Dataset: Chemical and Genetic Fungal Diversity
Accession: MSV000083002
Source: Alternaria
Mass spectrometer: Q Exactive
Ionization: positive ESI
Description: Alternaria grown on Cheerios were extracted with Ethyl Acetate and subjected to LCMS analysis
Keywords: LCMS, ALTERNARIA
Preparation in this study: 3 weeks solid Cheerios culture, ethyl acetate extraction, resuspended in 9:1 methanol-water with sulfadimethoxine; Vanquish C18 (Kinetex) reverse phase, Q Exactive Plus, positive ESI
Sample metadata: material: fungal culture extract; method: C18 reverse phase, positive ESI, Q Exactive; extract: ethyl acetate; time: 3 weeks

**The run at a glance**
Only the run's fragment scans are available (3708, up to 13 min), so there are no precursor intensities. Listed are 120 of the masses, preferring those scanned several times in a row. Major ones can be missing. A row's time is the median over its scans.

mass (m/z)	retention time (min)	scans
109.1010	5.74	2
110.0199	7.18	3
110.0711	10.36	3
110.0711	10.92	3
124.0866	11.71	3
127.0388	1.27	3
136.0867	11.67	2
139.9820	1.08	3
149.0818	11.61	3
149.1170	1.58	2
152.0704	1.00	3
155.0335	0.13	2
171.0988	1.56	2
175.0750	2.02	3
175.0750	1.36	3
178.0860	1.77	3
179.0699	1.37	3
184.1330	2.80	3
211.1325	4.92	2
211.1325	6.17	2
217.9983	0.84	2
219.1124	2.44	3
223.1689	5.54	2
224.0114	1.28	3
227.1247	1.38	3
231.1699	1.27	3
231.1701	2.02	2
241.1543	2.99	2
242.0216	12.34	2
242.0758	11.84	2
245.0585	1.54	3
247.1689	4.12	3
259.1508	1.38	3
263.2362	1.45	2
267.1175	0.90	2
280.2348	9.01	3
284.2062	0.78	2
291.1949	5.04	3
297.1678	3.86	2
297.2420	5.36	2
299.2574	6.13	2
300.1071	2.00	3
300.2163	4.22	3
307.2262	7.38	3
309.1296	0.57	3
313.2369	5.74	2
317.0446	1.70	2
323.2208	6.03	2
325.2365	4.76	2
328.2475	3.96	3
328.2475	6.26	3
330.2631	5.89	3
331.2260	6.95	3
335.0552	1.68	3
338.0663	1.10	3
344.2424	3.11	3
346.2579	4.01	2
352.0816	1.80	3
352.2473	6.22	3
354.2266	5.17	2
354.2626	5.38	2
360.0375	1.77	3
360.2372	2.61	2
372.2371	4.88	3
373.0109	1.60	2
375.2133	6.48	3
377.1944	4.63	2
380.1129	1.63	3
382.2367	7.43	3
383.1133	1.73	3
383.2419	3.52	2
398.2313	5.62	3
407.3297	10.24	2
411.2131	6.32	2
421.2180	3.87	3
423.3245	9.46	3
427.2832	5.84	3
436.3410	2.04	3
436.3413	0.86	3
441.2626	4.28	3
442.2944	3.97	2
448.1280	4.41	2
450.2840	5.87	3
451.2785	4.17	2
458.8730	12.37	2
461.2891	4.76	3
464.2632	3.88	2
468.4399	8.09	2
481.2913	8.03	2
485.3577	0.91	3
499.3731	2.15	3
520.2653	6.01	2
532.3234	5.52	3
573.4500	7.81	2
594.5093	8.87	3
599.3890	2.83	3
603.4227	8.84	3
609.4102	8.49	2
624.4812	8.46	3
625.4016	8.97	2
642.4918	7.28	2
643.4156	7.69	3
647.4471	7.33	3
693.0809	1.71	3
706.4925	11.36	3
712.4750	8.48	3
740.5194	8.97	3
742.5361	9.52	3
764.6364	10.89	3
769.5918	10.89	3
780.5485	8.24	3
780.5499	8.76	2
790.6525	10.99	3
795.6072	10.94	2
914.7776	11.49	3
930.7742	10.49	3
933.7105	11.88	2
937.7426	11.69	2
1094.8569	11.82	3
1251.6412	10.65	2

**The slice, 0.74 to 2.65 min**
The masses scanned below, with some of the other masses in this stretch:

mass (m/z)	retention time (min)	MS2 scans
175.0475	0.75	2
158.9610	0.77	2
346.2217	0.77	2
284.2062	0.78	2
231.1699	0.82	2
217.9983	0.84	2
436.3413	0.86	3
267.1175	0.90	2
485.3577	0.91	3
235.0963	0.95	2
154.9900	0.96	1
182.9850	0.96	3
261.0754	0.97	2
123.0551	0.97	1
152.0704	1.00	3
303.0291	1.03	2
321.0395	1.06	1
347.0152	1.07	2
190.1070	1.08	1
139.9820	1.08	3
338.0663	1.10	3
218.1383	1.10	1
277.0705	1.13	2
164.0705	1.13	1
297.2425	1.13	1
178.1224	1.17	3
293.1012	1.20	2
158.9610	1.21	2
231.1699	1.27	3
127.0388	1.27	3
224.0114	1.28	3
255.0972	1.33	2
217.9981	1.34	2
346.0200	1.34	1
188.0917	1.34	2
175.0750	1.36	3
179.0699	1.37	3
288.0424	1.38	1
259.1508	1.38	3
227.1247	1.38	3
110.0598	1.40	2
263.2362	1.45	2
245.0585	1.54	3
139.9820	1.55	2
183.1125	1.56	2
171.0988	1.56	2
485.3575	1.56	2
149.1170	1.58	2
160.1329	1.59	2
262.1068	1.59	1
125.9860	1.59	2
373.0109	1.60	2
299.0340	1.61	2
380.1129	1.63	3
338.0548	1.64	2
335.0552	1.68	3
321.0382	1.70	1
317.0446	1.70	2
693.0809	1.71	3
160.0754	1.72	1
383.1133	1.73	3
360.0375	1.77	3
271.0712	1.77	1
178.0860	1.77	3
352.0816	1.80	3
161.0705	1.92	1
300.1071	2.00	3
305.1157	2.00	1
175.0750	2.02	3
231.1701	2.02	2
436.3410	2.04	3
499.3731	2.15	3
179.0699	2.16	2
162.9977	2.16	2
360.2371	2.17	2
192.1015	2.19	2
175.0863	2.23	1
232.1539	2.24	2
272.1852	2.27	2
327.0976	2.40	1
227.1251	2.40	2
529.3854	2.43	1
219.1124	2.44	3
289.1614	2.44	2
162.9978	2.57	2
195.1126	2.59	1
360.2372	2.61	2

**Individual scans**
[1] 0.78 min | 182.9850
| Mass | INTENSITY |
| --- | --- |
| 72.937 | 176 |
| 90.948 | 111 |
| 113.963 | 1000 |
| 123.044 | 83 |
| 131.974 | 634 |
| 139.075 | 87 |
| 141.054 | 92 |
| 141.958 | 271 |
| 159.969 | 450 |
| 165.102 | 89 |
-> Reads as iron adduct ion (FeC5H7N2O2+). A better scan would help confirm this. (p = 0.92)

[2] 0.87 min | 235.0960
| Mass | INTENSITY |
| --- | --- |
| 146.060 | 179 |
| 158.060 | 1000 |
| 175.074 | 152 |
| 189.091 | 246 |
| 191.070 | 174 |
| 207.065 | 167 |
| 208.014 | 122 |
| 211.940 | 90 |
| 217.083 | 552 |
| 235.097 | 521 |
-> Likely formula C13H14O4 ([M+H]+, ion C13H15O4+).

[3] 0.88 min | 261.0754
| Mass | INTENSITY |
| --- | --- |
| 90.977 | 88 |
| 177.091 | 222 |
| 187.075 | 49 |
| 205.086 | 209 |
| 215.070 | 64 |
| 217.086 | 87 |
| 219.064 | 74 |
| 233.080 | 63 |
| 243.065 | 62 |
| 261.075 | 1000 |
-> Likely formula C14H12O5 ([M+H]+, ion C14H13O5+). (p = 0.71).
Possible structures for C14H12O5 [M+H]+ (probability): COc1cc(O)c2c(=O)oc3c(c2c1)C(=O)CC3C 6%; 1-deoxyrubralactone, COc1cc(O)c2c(=O)oc3c(c2c1)C(C)CC3=O 6%; 6-hydroxy-2,3,8-trimethyl-4-oxochromene-5,7-dicarbaldehyde, Cc1oc2c(C)c(C=O)c(O)c(C=O)c2c(=O)c1C 4%; something else 84%
Annotated peaks: m/z 177.091 C11H13O2+ loss of C3O3; m/z 187.075 C12H11O2+ loss of C2H2O3; m/z 205.086 C12H13O3+ loss of C2O2; m/z 215.070 C13H11O3+ loss of CH2O2; m/z 217.086 C13H13O3+ loss of CO2; m/z 219.064 C12H11O4+ loss of C2H2O; m/z 233.080 C13H13O4+ loss of CO; m/z 243.065 C14H11O4+ loss of H2O; m/z 261.075 C14H13O5+ precursor

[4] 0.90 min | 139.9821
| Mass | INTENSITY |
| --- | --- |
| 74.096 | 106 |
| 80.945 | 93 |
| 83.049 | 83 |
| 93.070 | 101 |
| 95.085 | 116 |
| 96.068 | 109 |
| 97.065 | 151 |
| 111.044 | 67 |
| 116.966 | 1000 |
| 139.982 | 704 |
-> No confident match or formula.

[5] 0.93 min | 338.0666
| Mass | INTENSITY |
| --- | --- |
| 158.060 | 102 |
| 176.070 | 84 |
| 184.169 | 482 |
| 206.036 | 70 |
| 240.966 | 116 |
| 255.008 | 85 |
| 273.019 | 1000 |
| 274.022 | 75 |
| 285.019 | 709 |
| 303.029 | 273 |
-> Likely formula C12H14Cl2N2O4 ([M+NH4]+, ion C12H18Cl2N3O4+). (p = 0.86). Class: Benzene and substituted derivatives.
Possible structures for C12H14Cl2N2O4 [M+NH4]+ (probability): NC(=O)c1ccc(C(O)C(CO)NC(=O)C(Cl)Cl)cc1 18%; O=CNc1ccc(C(O)C(CO)NC(=O)C(Cl)Cl)cc1 (in silico) 12%; something else 70%
Annotated peaks: m/z 158.060 C10H8NO+; m/z 176.070 C10H10NO2+; m/z 206.036 C11H9ClNO+; m/z 255.008 C11H9Cl2N2O+; m/z 273.019 C11H11Cl2N2O2+; m/z 285.019 C12H11Cl2N2O2+ loss of 2 H2O + NH3; m/z 303.029 C12H13Cl2N2O3+ loss of H2O + NH3

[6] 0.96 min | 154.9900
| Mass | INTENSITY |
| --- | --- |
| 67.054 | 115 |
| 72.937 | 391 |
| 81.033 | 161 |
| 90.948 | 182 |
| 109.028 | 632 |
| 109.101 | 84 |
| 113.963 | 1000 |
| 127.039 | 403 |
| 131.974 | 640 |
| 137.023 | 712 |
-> Reads as iron adduct ion (FeC4H7N2O+). (p = 0.93)

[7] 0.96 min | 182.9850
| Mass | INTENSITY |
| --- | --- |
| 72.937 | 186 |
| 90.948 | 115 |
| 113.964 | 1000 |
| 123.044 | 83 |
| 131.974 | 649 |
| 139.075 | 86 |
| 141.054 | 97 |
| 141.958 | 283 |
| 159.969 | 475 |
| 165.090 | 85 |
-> Reads as iron adduct ion (FeC5H7N2O2+). A better scan would help confirm this. (p = 0.92)

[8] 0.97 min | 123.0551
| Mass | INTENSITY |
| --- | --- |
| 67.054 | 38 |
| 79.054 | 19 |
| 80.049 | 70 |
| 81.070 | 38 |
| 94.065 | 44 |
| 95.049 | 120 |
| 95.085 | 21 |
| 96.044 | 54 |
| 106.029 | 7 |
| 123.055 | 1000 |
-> The ion is C6H7N2O+.

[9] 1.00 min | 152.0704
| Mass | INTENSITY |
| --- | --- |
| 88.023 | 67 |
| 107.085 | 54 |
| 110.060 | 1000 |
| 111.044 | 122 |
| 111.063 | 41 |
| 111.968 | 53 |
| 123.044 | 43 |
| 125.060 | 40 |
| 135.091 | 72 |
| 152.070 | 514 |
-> [M+H]+ of C8H9NO2; best candidate, uncertain: Acetaminophen, CC(=O)Nc1ccc(O)cc1. (p = 0.51).
Possible structures for C8H9NO2 [M+H]+ (probability): Acetaminophen, CC(=O)Nc1ccc(O)cc1 51%; 3-Acetamidophenol, CC(=O)Nc1cccc(O)c1 13%; N-(6-oxocyclohexa-1,4-dien-1-yl)acetamide, CC(=O)NC1=CCC=CC1=O 3%; something else 33%
Annotated peaks: m/z 110.060 C6H8NO+ loss of C2H2O; m/z 111.044 C6H7O2+ loss of C2H3N; m/z 123.044 C7H7O2+ loss of CH3N; m/z 152.070 C8H10NO2+ precursor

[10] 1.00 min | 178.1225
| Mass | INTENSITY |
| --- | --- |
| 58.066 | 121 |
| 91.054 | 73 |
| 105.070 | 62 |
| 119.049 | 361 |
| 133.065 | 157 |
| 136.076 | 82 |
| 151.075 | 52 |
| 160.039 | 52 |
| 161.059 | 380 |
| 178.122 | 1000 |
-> The ion is C11H16NO+. (p = 0.96).
Possible structures for C11H16NO [M]+ (probability): (2-formylphenyl)methyl-trimethylazanium, C[N+](C)(C)Cc1ccccc1C=O 25%; trimethyl(phenacyl)azanium, C[N+](C)(C)CC(=O)c1ccccc1 4%; (3-formylphenyl)methyl-trimethylazanium, C[N+](C)(C)Cc1cccc(C=O)c1 3%; something else 68%
Annotated peaks: m/z 58.066 C3H8N+; m/z 91.054 C7H7+ loss of C4H9NO; m/z 105.070 C8H9+ loss of C3H7NO; m/z 119.049 C8H7O+ loss of C3H9N; m/z 133.065 C9H9O+ loss of C2H7N; m/z 136.076 C8H10NO+ loss of C3H6; m/z 178.122 C11H16NO+ precursor

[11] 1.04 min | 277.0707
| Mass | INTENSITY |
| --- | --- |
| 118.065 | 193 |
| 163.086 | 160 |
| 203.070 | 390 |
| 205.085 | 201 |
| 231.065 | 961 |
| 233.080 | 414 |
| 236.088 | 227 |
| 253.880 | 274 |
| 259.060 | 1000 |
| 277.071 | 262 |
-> Likely formula C14H12O6 ([M+H]+, ion C14H13O6+). A better scan would help confirm this. (p = 0.72).
Annotated peaks: m/z 203.070 C12H11O3+ loss of C2H2O3; m/z 205.085 C12H13O3+ loss of C2O3; m/z 231.065 C13H11O4+ loss of CH2O2; m/z 233.080 C13H13O4+ loss of CO2; m/z 259.060 C14H11O5+ loss of H2O; m/z 277.071 C14H13O6+ precursor

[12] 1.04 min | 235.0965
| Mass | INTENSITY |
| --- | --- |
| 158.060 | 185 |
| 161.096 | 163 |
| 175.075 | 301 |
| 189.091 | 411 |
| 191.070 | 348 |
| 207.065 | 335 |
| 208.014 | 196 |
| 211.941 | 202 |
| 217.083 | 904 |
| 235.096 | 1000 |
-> Neutral losses: C2H4 to 207.065, CH2O2 to 189.091, C2H4O2 to 175.075, C2H2O3 to 161.096.

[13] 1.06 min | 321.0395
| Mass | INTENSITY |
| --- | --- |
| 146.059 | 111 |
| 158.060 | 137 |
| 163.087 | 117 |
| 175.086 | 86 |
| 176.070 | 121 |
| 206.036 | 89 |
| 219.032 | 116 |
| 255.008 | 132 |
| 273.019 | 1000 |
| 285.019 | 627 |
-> Appears at about the same time as scan 5, and together they fit one molecule, C12H14Cl2N2O4, as [M+NH4]+ there and [M+H]+ here. [M+H]+ of C12H14Cl2N2O4; a weak lead is NC(=O)c1ccc(C(O)C(CO)NC(=O)C(Cl)Cl)cc1 or something close to it. (p = 0.50).
Possible structures for C12H14Cl2N2O4 [M+H]+ (probability): NC(=O)c1ccc(C(O)C(CO)NC(=O)C(Cl)Cl)cc1 36%; O=CNc1ccc(C(O)C(CO)NC(=O)C(Cl)Cl)cc1 (in silico) 3%; something else 61%
Annotated peaks: m/z 146.059 C9H8NO+; m/z 158.060 C10H8NO+; m/z 163.087 C9H11N2O+; m/z 175.086 C10H11N2O+; m/z 176.070 C10H10NO2+; m/z 206.036 C11H9ClNO+; m/z 219.032 C11H8ClN2O+; m/z 255.008 C11H9Cl2N2O+; m/z 273.019 C11H11Cl2N2O2+ loss of CH4O2; m/z 285.019 C12H11Cl2N2O2+ loss of 2 H2O

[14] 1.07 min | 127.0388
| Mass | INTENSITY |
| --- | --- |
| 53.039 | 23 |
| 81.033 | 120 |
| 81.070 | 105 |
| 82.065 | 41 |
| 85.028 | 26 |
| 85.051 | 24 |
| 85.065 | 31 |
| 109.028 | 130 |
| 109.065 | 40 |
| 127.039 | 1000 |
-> The ion is C6H7O3+. (p = 1.00).
Annotated peaks: m/z 53.039 C4H5+ loss of C2H2O3; m/z 81.033 C5H5O+ loss of CH2O2; m/z 85.028 C4H5O2+ loss of C2H2O; m/z 109.028 C6H5O2+ loss of H2O; m/z 127.039 C6H7O3+ precursor

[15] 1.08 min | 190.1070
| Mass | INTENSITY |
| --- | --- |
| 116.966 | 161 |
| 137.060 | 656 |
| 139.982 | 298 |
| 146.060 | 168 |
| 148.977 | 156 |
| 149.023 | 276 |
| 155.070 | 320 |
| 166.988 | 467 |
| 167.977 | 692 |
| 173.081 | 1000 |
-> Likely formula C8H12O4 ([M+NH4]+, ion C8H16NO4+). Some main peaks are unassigned, so the spectrum may be mixed.

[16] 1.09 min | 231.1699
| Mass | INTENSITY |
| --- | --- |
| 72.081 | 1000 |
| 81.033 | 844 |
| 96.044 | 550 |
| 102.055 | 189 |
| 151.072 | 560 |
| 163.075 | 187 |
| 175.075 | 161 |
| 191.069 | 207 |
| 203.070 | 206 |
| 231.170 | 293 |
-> Likely formula C11H22N2O3 ([M+H]+, ion C11H23N2O3+). (p = 0.91). Class: Carboxylic acids and derivatives.
Annotated peaks: m/z 72.081 C4H10N+; m/z 81.033 C5H5O+; m/z 96.044 C5H6NO+; m/z 102.055 C4H8NO2+; m/z 231.170 C11H23N2O3+ precursor

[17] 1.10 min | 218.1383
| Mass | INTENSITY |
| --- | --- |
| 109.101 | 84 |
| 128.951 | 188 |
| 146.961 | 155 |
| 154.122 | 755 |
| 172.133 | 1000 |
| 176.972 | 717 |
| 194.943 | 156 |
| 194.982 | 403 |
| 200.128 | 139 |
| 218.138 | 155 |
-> The ion is C10H20NO4+. (p = 0.99). Class: Carboxylic acids and derivatives.
Annotated peaks: m/z 109.101 C8H13+; m/z 154.122 C9H16NO+ loss of CH2O2 + H2O; m/z 172.133 C9H18NO2+ loss of CH2O2; m/z 200.128 C10H18NO3+ loss of H2O; m/z 218.138 C10H20NO4+ precursor

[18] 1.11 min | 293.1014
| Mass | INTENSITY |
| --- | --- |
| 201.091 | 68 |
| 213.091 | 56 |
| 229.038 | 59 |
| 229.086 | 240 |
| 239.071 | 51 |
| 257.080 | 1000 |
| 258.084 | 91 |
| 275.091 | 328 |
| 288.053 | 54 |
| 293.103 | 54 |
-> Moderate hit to Altenuene, COc1cc(O)c2c(c1)C1=CC(O)C(O)CC1(C)OC2=O; C15H16O6 as [M+H]+. The formula is firmer than the structure. Compound class: Organoheterocyclic compounds / Benzopyrans.
Annotated peaks: m/z 201.091 C13H13O2+ loss of C2H4O4; m/z 213.091 C14H13O2+ loss of CH4O4; m/z 229.086 C14H13O3+ loss of CH2O2 + H2O; m/z 239.071 C15H11O3+ loss of 3 H2O; m/z 257.080 C15H13O4+ loss of 2 H2O; m/z 275.091 C15H15O5+ loss of H2O; m/z 293.103 C15H17O6+ precursor

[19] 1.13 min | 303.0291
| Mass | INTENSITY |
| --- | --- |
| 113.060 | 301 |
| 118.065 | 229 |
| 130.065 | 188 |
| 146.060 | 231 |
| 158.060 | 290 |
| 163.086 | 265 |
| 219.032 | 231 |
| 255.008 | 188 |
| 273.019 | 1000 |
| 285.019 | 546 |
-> Appears at about the same time as scan 13, and the two masses fit one molecule, C12H14Cl2N2O4, as [M+H]+ there and [M+H-H2O]+ here. That would make the ion C12H13Cl2N2O3+.
Annotated peaks: m/z 113.060 C6H9O2+; m/z 118.065 C8H8N+; m/z 130.065 C9H8N+; m/z 146.060 C9H8NO+; m/z 158.060 C10H8NO+; m/z 163.086 C9H11N2O+; m/z 219.032 C11H8ClN2O+; m/z 255.008 C11H9Cl2N2O+ loss of CH4O2; m/z 273.019 C11H11Cl2N2O2+ loss of CH2O; m/z 285.019 C12H11Cl2N2O2+ loss of H2O

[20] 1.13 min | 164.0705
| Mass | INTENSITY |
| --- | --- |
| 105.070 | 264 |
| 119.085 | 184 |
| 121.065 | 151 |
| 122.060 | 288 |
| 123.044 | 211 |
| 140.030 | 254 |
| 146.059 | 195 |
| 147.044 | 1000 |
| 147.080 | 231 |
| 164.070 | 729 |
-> The ion is C9H10NO2+. (p = 0.99).
Possible structures for C9H9NO2 [M+H]+ (probability): 3-(4-hydroxyphenyl)prop-2-enamide, NC(=O)C=Cc1ccc(O)cc1 21%; something else 79%
Annotated peaks: m/z 105.070 C8H9+ loss of CHNO2; m/z 121.065 C8H9O+ loss of HNCO; m/z 122.060 C7H8NO+ loss of C2H2O; m/z 123.044 C7H7O2+ loss of C2H3N; m/z 146.059 C9H8NO+ loss of H2O; m/z 147.044 C9H7O2+ loss of NH3; m/z 164.070 C9H10NO2+ precursor

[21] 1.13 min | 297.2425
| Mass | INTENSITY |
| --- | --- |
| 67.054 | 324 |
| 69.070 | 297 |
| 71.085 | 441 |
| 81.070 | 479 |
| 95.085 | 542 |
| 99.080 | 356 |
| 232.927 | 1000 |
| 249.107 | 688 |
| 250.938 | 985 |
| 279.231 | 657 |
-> The ion is C18H33O3+. (p = 1.00).
Annotated peaks: m/z 67.054 C5H7+; m/z 69.070 C5H9+; m/z 71.085 C5H11+; m/z 81.070 C6H9+; m/z 95.085 C7H11+; m/z 99.080 C6H11O+; m/z 279.231 C18H31O2+ loss of H2O

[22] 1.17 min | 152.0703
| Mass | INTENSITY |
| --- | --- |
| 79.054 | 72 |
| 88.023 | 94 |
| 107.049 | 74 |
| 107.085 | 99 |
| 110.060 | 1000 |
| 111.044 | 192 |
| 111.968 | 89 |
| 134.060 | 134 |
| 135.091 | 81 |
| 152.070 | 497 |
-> The ion is C8H10NO2+. (p = 1.00).
Annotated peaks: m/z 79.054 C6H7+ loss of C2H3NO2; m/z 107.049 C7H7O+ loss of CH3NO; m/z 110.060 C6H8NO+ loss of C2H2O; m/z 111.044 C6H7O2+ loss of C2H3N; m/z 134.060 C8H8NO+ loss of H2O; m/z 152.070 C8H10NO2+ precursor

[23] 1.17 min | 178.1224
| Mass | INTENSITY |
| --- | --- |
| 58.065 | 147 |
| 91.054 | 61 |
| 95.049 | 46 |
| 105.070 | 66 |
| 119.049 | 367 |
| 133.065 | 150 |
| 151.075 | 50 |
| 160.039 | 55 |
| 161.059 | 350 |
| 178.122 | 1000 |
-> The ion is C11H16NO+. (p = 0.96).
Possible structures for C11H16NO [M]+ (probability): (2-formylphenyl)methyl-trimethylazanium, C[N+](C)(C)Cc1ccccc1C=O 25%; trimethyl(phenacyl)azanium, C[N+](C)(C)CC(=O)c1ccccc1 4%; (3-formylphenyl)methyl-trimethylazanium, C[N+](C)(C)Cc1cccc(C=O)c1 3%; something else 68%
Annotated peaks: m/z 58.065 C3H8N+; m/z 91.054 C7H7+ loss of C4H9NO; m/z 95.049 C6H7O+ loss of C5H9N; m/z 105.070 C8H9+ loss of C3H7NO; m/z 119.049 C8H7O+ loss of C3H9N; m/z 133.065 C9H9O+ loss of C2H7N; m/z 178.122 C11H16NO+ precursor

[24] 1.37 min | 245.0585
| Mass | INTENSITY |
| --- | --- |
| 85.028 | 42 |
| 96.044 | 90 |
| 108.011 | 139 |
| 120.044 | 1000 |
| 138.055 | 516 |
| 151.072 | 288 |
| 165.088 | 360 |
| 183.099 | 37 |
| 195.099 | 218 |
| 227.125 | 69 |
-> Likely formula C9H12N2O4S ([M+H]+, ion C9H13N2O4S+). (p = 0.72).
Annotated peaks: m/z 85.028 C4H5O2+; m/z 96.044 C5H6NO+; m/z 108.011 C2H6NO2S+; m/z 120.044 C7H6NO+; m/z 138.055 C7H8NO2+

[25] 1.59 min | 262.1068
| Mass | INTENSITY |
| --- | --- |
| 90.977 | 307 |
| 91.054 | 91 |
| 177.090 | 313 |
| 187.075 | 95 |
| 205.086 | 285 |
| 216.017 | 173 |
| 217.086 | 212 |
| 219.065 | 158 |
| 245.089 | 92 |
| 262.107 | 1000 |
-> The ion is C14H16NO4+. This ion alone may not settle the call. (p = 0.92).
Annotated peaks: m/z 91.054 C7H7+; m/z 177.090 C11H13O2+ loss of C3H3NO2; m/z 187.075 C12H11O2+ loss of C2H5NO2; m/z 205.086 C12H13O3+ loss of C2H3NO; m/z 217.086 C13H13O3+ loss of CH3NO; m/z 219.065 C12H11O4+ loss of C2H5N; m/z 262.107 C14H16NO4+ precursor

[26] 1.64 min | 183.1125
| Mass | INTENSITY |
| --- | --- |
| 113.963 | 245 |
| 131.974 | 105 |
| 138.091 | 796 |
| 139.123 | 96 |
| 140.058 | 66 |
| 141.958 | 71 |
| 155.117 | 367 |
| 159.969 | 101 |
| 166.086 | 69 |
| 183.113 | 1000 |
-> Likely formula C9H14N2O2 ([M+H]+, ion C9H15N2O2+). (p = 0.81).
Annotated peaks: m/z 138.091 C8H12NO+ loss of CH3NO; m/z 139.123 C8H15N2+ loss of CO2; m/z 155.117 C8H15N2O+ loss of CO; m/z 166.086 C9H12NO2+ loss of NH3; m/z 183.113 C9H15N2O2+ precursor

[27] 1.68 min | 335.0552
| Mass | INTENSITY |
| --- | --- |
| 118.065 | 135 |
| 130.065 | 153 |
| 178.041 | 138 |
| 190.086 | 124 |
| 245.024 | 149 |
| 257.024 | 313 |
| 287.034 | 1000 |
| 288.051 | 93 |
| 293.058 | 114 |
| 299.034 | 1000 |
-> Likely formula C13H16Cl2N2O4 ([M+H]+, ion C13H17Cl2N2O4+). (p = 0.97). Class: Benzene and substituted derivatives.
Possible structures for C13H16Cl2N2O4 [M+H]+ (probability): CC(=O)Nc1ccc(C(O)C(CO)NC(=O)C(Cl)Cl)cc1 44%; something else 56%
Annotated peaks: m/z 118.065 C8H8N+; m/z 130.065 C9H8N+; m/z 178.041 C10H9ClN+; m/z 190.086 C11H12NO2+; m/z 245.024 C10H11Cl2N2O+ loss of C3H6O3; m/z 257.024 C11H11Cl2N2O+ loss of C2H6O3; m/z 287.034 C12H13Cl2N2O2+ loss of CH4O2; m/z 293.058 C12H17Cl2NO3+•; m/z 299.034 C13H13Cl2N2O2+ loss of 2 H2O

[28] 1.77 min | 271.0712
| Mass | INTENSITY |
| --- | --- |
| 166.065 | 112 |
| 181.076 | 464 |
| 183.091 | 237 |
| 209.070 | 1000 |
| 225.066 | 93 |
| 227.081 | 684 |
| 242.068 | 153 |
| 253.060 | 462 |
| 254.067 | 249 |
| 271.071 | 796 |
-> Likely formula C14H10N2O4 ([M+H]+, ion C14H11N2O4+). (p = 0.89).
Possible structures for C14H10N2O4 [M+H]+ (probability): 5,10-dihydrophenazine-2,7-dicarboxylic acid, O=C(O)c1ccc2c(c1)Nc1ccc(C(=O)O)cc1N2 18%; 5,5a-dihydrophenazine-1,6-dicarboxylic acid, O=C(O)C1=CC=CC2=Nc3c(cccc3C(=O)O)NC12 12%; 10H-phenazine-1,5-dicarboxylic acid, O=C(O)c1cccc2c1Nc1ccccc1N2C(=O)O 6%; 1,10-phenanthroline-1,10-dicarboxylic acid, O=C(O)N1C=CC=c2ccc3c(c21)N(C(=O)O)C=CC=3 3%; something else 61%
Annotated peaks: m/z 166.065 C12H8N+; m/z 181.076 C12H9N2+ loss of C2H2O4; m/z 183.091 C12H11N2+ loss of C2O4; m/z 209.070 C13H9N2O+ loss of CH2O3; m/z 225.066 C13H9N2O2+ loss of CH2O2; m/z 227.081 C13H11N2O2+ loss of CO2; m/z 242.068 C13H10N2O3+•; m/z 253.060 C14H9N2O3+ loss of H2O; m/z 254.067 C14H10N2O3+•; m/z 271.071 C14H11N2O4+ precursor

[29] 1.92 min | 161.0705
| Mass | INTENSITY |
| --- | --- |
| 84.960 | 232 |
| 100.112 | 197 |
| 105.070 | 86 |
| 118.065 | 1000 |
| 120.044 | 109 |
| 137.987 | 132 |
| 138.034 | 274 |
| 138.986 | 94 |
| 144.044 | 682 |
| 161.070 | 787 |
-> Likely formula C9H8N2O ([M+H]+, ion C9H9N2O+). (p = 0.97).
Annotated peaks: m/z 105.070 C8H9+ loss of CN2O; m/z 118.065 C8H8N+ loss of HNCO; m/z 120.044 C7H6NO+ loss of C2H3N; m/z 144.044 C9H6NO+ loss of NH3; m/z 161.070 C9H9N2O+ precursor

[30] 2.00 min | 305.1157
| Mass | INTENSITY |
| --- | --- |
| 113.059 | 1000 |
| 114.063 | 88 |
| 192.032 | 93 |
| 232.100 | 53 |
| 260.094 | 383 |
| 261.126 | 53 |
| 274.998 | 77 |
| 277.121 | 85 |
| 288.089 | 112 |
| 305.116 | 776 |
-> Likely formula C12H20N2O5S ([M+H]+, ion C12H21N2O5S+). (p = 0.78).
Annotated peaks: m/z 113.059 C6H9O2+; m/z 192.032 C6H10NO4S+; m/z 232.100 C10H18NO3S+ loss of C2H3NO2; m/z 260.094 C11H18NO4S+ loss of CH3NO; m/z 261.126 C11H21N2O3S+ loss of CO2; m/z 277.121 C11H21N2O4S+ loss of CO; m/z 288.089 C12H18NO5S+ loss of NH3; m/z 305.116 C12H21N2O5S+ precursor

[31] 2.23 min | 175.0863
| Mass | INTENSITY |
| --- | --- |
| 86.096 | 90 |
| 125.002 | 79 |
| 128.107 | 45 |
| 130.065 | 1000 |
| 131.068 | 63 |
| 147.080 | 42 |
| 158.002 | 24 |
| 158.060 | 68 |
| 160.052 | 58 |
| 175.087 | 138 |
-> [M+H]+ of C10H10N2O; best candidate, uncertain: indole-3-acetamide, NC(=O)Cc1c[nH]c2ccccc12. (p = 0.63). Class: Indoles and derivatives.
Possible structures for C10H10N2O [M+H]+ (probability): indole-3-acetamide, NC(=O)Cc1c[nH]c2ccccc12 63%; N-(1H-indol-3-ylmethyl)formamide, O=CNCc1c[nH]c2ccccc12 6%; something else 31%
Annotated peaks: m/z 130.065 C9H8N+ loss of CH3NO; m/z 158.060 C10H8NO+ loss of NH3; m/z 175.087 C10H11N2O+ precursor

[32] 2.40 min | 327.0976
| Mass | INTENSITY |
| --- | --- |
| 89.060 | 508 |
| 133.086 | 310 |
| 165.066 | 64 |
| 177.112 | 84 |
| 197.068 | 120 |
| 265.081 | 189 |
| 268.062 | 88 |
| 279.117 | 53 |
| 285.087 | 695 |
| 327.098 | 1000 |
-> Neutral losses: C2H2O to 285.087. Fragments with one fitting formula: 89.060 C4H9O2+.

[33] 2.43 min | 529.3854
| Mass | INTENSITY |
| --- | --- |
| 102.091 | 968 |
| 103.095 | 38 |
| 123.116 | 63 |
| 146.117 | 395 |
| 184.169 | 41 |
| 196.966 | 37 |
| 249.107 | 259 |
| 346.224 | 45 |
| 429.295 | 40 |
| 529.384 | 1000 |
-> Likely formula C28H52N2O7 ([M+H]+, ion C28H53N2O7+). (p = 0.91).
Annotated peaks: m/z 102.091 C5H12NO+; m/z 123.116 C9H15+; m/z 146.117 C7H16NO2+; m/z 184.169 C11H22NO+; m/z 249.107 C9H17N2O6+; m/z 429.295 C22H41N2O6+; m/z 529.384 C28H53N2O7+ precursor

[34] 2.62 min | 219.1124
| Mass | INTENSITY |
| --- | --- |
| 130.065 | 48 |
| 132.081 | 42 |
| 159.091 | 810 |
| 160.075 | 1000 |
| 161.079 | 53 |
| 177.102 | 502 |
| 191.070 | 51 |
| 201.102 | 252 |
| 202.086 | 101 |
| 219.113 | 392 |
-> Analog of C5:0 Serotonin (CCCCC(=O)NCCc1c[nH]c2ccc(O)cc12); mass difference -42.0470, -C3H6. Likely C12H14N2O2, observed as [M+H]+. The scaffold is a hypothesis.
Annotated peaks: m/z 132.081 C9H10N+ loss of C3H5NO2; m/z 159.091 C10H11N2+ loss of C2H4O2; m/z 160.075 C10H10NO+ loss of C2H5NO; m/z 177.102 C10H13N2O+ loss of C2H2O; m/z 201.102 C12H13N2O+ loss of H2O; m/z 202.086 C12H12NO2+ loss of NH3; m/z 219.113 C12H15N2O2+ precursor

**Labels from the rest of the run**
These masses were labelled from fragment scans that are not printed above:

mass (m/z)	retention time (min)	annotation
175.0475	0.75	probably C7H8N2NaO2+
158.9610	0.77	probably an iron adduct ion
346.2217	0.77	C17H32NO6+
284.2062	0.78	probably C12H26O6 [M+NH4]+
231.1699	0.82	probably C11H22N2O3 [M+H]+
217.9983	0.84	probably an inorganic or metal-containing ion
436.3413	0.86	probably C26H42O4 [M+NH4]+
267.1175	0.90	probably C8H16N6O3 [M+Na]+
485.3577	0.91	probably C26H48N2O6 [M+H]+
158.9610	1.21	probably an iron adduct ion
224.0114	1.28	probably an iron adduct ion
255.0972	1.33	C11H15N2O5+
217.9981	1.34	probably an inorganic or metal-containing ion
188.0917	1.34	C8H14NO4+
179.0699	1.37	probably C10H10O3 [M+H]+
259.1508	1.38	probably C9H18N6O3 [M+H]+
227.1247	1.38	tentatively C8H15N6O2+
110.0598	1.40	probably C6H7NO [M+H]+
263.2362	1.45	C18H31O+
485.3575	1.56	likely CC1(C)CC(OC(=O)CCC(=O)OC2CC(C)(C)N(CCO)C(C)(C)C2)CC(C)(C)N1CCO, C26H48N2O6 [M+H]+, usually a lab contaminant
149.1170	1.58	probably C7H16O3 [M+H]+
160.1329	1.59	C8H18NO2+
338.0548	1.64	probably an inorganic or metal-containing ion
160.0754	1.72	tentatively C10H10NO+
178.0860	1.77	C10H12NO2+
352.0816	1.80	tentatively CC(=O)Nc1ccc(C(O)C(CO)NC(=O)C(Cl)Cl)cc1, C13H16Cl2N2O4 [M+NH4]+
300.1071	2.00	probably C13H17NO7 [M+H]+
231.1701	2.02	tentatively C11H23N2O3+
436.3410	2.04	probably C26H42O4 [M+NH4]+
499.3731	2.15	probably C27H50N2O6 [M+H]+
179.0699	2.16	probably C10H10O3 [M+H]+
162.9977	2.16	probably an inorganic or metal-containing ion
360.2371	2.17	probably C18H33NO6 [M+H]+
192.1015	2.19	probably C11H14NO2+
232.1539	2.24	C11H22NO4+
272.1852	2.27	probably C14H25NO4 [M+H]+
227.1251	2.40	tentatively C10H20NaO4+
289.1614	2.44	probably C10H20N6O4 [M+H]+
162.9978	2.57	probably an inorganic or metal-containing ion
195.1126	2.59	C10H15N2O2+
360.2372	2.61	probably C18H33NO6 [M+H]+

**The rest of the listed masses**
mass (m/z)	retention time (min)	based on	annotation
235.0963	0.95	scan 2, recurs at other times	probably C13H14O4 [M+H]+ (perhaps background, or a peak's tail)
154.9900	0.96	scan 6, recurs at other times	probably an iron adduct ion (perhaps background, or a peak's tail)
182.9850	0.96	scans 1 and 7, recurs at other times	probably an iron adduct ion (perhaps background, or a peak's tail)
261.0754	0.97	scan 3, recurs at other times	probably C14H12O5 [M+H]+ (perhaps background, or a peak's tail)
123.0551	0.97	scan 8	probably C6H7N2O+
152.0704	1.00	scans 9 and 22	tentatively Acetaminophen, C8H9NO2 [M+H]+
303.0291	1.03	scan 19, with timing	probably [M+H-H2O]+ of the molecule that gives 321.0395 (tentatively NC(=O)c1ccc(C(O)C(CO)NC(=O)C(Cl)Cl)cc1 or an isomer)
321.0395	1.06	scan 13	tentatively NC(=O)c1ccc(C(O)C(CO)NC(=O)C(Cl)Cl)cc1 or an isomer, C12H14Cl2N2O4 [M+H]+
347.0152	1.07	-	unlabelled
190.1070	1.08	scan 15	probably C8H12O4 [M+NH4]+ (the spectrum may be mixed)
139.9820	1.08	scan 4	unlabelled
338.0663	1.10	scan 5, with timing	probably [M+NH4]+ of the molecule that gives 321.0395 (tentatively NC(=O)c1ccc(C(O)C(CO)NC(=O)C(Cl)Cl)cc1 or an isomer)
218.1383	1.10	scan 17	C10H20NO4+
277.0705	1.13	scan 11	probably C14H12O6 [M+H]+
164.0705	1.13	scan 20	C9H10NO2+
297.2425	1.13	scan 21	C18H33O3+
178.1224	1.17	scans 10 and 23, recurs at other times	C11H16NO+ (perhaps background, or a peak's tail)
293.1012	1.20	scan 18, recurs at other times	tentatively Altenuene or an isomer, C15H16O6 [M+H]+ (perhaps background, or a peak's tail)
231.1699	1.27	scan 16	probably C11H22N2O3 [M+H]+
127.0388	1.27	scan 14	C6H7O3+
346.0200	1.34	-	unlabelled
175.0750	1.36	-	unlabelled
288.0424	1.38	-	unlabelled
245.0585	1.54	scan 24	probably C9H12N2O4S [M+H]+
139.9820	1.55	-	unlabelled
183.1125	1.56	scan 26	probably C9H14N2O2 [M+H]+
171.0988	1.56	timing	probably [M+Na]+ of the molecule that gives 149.1170 (C7H16O3)
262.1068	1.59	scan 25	probably C14H16NO4+
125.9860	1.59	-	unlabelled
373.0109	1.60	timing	probably [M+K]+ of the molecule that gives 335.0552 (C13H16Cl2N2O4)
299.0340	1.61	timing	probably [M+H-2H2O]+ of the molecule that gives 335.0552 (C13H16Cl2N2O4)
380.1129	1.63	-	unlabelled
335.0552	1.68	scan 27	probably C13H16Cl2N2O4 [M+H]+
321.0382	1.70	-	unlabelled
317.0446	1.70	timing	probably [M+H-H2O]+ of the molecule that gives 335.0552 (C13H16Cl2N2O4)
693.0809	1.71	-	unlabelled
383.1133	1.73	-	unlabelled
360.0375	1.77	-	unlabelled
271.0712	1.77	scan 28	probably C14H10N2O4 [M+H]+
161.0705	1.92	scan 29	probably C9H8N2O [M+H]+
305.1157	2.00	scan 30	probably C12H20N2O5S [M+H]+
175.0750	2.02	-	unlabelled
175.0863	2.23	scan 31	tentatively indole-3-acetamide, C10H10N2O [M+H]+
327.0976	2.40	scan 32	unlabelled
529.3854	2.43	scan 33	probably C28H52N2O7 [M+H]+
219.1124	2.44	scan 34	probably C12H14N2O2 [M+H]+

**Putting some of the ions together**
- At 1.06 min, 3 masses probably come from one molecule, tentatively NC(=O)c1ccc(C(O)C(CO)NC(=O)C(Cl)Cl)cc1 or an isomer (C12H14Cl2N2O4): 321.0395 [M+H]+, 338.0663 [M+NH4]+ and 303.0291 [M+H-H2O]+.
- At 1.58 min, 2 masses probably come from one molecule, C7H16O3: 149.1170 [M+H]+ and 171.0988 [M+Na]+.
- At 1.68 min, 4 masses probably come from one molecule, C13H16Cl2N2O4: 335.0552 [M+H]+, 373.0109 [M+K]+, 317.0446 [M+H-H2O]+ and 299.0340 [M+H-2H2O]+.